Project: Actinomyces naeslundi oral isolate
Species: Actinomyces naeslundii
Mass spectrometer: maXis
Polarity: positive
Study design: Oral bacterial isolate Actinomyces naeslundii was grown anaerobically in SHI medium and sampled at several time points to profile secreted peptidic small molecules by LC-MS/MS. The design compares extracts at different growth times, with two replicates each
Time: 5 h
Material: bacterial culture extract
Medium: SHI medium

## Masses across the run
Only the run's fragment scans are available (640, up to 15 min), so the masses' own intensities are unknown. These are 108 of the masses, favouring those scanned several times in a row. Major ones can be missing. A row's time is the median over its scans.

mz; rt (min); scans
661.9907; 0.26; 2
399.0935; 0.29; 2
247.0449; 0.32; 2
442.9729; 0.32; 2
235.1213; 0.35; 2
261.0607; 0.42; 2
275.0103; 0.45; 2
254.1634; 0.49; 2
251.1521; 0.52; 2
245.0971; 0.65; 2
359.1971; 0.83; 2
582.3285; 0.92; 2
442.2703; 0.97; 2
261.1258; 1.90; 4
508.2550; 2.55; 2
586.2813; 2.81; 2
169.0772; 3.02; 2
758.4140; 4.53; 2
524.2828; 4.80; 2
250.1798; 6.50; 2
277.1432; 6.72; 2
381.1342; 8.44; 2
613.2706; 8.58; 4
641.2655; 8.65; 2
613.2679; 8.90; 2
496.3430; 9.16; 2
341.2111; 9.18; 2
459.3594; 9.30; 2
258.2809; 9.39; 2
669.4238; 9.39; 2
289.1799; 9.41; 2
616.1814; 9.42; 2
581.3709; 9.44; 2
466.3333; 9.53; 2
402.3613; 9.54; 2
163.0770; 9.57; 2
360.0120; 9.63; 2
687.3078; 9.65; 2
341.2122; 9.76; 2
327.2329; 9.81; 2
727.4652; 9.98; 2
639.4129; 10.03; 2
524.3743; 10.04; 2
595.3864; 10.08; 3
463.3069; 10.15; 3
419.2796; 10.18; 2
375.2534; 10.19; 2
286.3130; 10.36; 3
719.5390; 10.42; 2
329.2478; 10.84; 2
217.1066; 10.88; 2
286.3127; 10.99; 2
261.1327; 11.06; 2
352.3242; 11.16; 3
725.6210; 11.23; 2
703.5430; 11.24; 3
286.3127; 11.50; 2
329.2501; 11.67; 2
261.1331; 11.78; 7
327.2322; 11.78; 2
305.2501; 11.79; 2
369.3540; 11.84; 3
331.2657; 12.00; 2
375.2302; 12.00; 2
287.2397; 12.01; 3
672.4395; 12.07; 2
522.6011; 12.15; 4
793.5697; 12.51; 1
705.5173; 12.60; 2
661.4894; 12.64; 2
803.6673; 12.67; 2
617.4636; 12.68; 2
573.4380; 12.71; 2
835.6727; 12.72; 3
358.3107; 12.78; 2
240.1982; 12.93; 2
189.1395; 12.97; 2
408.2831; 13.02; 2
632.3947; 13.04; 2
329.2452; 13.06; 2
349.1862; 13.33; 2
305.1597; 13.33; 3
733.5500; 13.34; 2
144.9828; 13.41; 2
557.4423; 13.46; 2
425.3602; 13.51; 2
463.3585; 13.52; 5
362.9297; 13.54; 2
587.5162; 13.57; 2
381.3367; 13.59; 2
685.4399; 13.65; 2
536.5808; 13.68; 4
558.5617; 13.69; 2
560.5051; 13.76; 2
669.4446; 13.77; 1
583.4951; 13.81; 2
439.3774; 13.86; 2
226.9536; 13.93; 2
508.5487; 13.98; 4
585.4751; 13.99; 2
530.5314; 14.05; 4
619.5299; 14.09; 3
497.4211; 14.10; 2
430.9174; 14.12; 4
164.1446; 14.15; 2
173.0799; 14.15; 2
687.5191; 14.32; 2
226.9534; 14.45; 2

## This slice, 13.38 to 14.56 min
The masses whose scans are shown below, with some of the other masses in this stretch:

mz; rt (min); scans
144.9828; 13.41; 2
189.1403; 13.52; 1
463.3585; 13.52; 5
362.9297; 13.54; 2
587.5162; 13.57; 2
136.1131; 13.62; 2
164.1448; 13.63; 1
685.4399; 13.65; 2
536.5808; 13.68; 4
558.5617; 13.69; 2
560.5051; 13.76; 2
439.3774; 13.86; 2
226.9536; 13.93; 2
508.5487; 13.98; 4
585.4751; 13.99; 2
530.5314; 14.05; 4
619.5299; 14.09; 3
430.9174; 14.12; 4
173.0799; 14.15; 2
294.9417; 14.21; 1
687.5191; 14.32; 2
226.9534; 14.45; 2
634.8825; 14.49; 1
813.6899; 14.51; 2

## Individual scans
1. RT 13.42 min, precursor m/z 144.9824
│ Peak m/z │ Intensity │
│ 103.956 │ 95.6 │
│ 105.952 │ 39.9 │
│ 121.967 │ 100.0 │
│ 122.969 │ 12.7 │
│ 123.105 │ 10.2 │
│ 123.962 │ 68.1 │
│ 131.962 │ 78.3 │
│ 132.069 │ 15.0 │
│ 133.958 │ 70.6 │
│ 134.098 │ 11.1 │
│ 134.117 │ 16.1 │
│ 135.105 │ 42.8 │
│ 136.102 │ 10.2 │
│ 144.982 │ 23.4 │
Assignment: Reads as inorganic or metal-containing ion.

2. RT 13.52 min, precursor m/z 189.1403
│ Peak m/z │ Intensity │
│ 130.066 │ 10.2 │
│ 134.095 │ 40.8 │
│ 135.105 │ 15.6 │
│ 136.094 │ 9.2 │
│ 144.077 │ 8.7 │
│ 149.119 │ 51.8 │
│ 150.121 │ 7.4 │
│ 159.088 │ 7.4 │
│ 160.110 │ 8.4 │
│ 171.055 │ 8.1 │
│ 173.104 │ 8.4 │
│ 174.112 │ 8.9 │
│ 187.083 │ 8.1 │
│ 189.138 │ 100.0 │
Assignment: Composition C12H17N2+; not identified further.

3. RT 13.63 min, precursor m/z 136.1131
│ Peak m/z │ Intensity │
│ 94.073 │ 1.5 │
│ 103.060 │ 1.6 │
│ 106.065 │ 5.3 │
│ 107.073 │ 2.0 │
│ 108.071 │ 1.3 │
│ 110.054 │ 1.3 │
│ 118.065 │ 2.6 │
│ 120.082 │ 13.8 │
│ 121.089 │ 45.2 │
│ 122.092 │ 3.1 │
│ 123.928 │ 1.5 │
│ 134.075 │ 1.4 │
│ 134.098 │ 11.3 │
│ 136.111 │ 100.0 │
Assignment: Composition C9H14N+; not identified further. Class: Pyridines and derivatives. A better scan would help confirm this.

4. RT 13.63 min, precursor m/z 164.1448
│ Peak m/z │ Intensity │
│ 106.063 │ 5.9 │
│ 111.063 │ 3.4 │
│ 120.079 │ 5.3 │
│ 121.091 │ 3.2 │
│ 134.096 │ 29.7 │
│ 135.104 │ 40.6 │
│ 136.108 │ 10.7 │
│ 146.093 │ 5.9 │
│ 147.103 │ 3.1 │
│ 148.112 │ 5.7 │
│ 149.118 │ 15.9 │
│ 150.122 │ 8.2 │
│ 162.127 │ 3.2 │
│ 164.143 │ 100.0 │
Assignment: Assigned product ions: 148.112 C10H14N+, 134.096 C9H12N+. C11H18N+; most likely C11H17N as [M+H]+. No structure assigned. Class: Pyridines and derivatives.

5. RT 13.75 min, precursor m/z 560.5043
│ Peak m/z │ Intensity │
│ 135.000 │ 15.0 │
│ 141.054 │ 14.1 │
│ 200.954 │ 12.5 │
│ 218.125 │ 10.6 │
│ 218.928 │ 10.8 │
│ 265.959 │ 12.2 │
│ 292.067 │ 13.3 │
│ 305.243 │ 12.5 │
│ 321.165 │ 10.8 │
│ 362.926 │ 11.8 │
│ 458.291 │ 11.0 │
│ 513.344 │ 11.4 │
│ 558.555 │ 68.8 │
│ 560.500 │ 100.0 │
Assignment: Composition C34H67NNaO3+; not identified further. Another ion of the same compound would help confirm this.

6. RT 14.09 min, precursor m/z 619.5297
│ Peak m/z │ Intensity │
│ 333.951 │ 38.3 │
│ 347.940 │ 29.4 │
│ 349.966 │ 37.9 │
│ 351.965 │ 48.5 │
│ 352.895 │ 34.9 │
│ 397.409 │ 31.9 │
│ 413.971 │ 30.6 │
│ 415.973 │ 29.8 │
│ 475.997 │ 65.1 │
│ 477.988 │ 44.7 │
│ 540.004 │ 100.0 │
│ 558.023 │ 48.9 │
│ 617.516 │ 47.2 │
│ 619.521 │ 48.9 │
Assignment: Reads as inorganic or metal-containing ion.

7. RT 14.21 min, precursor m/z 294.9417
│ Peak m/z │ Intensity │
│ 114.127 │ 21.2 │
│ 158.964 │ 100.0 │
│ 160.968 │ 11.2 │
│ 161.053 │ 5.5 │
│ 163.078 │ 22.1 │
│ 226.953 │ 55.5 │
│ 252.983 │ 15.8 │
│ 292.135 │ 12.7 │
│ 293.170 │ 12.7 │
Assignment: Reads as salt cluster ion.

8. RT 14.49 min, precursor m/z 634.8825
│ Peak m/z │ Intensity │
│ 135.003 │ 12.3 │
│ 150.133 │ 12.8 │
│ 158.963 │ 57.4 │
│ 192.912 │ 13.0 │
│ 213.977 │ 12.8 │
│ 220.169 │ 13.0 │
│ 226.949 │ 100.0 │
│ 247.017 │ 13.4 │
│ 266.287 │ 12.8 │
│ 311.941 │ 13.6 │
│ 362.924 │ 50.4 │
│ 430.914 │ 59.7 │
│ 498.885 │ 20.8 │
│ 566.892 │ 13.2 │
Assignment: Reads as inorganic or metal-containing ion.

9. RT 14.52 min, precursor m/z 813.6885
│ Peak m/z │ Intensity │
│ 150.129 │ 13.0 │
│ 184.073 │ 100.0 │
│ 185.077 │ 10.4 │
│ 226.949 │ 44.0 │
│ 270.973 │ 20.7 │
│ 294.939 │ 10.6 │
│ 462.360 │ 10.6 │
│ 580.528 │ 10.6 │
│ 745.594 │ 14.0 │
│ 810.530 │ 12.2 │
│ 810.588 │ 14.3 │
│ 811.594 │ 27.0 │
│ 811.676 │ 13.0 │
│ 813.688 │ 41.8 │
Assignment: A weak lead: SM 42:2;O2, C47H93N2O6P, [M+H]+.

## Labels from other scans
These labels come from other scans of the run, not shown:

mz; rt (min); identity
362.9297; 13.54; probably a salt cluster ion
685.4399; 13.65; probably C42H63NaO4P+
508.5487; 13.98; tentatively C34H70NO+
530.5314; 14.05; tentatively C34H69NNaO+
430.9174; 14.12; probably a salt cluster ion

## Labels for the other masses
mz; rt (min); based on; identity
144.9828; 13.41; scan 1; probably an inorganic or metal-containing ion
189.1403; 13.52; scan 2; C12H17N2+
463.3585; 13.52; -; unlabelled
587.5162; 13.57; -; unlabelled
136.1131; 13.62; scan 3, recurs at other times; probably C9H14N+ (perhaps background, or a peak's tail)
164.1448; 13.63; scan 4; probably C11H17N [M+H]+
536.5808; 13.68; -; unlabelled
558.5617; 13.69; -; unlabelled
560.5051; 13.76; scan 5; probably C34H67NNaO3+
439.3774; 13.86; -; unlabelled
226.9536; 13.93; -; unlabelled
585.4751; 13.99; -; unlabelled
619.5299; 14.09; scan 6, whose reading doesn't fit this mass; unlabelled
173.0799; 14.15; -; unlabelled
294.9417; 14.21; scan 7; probably a salt cluster ion
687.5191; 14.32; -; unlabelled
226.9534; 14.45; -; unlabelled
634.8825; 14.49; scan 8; probably an inorganic or metal-containing ion
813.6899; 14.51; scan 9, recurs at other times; tentatively SM 42:2;O2, C47H93N2O6P [M+H]+ (perhaps background, or a peak's tail)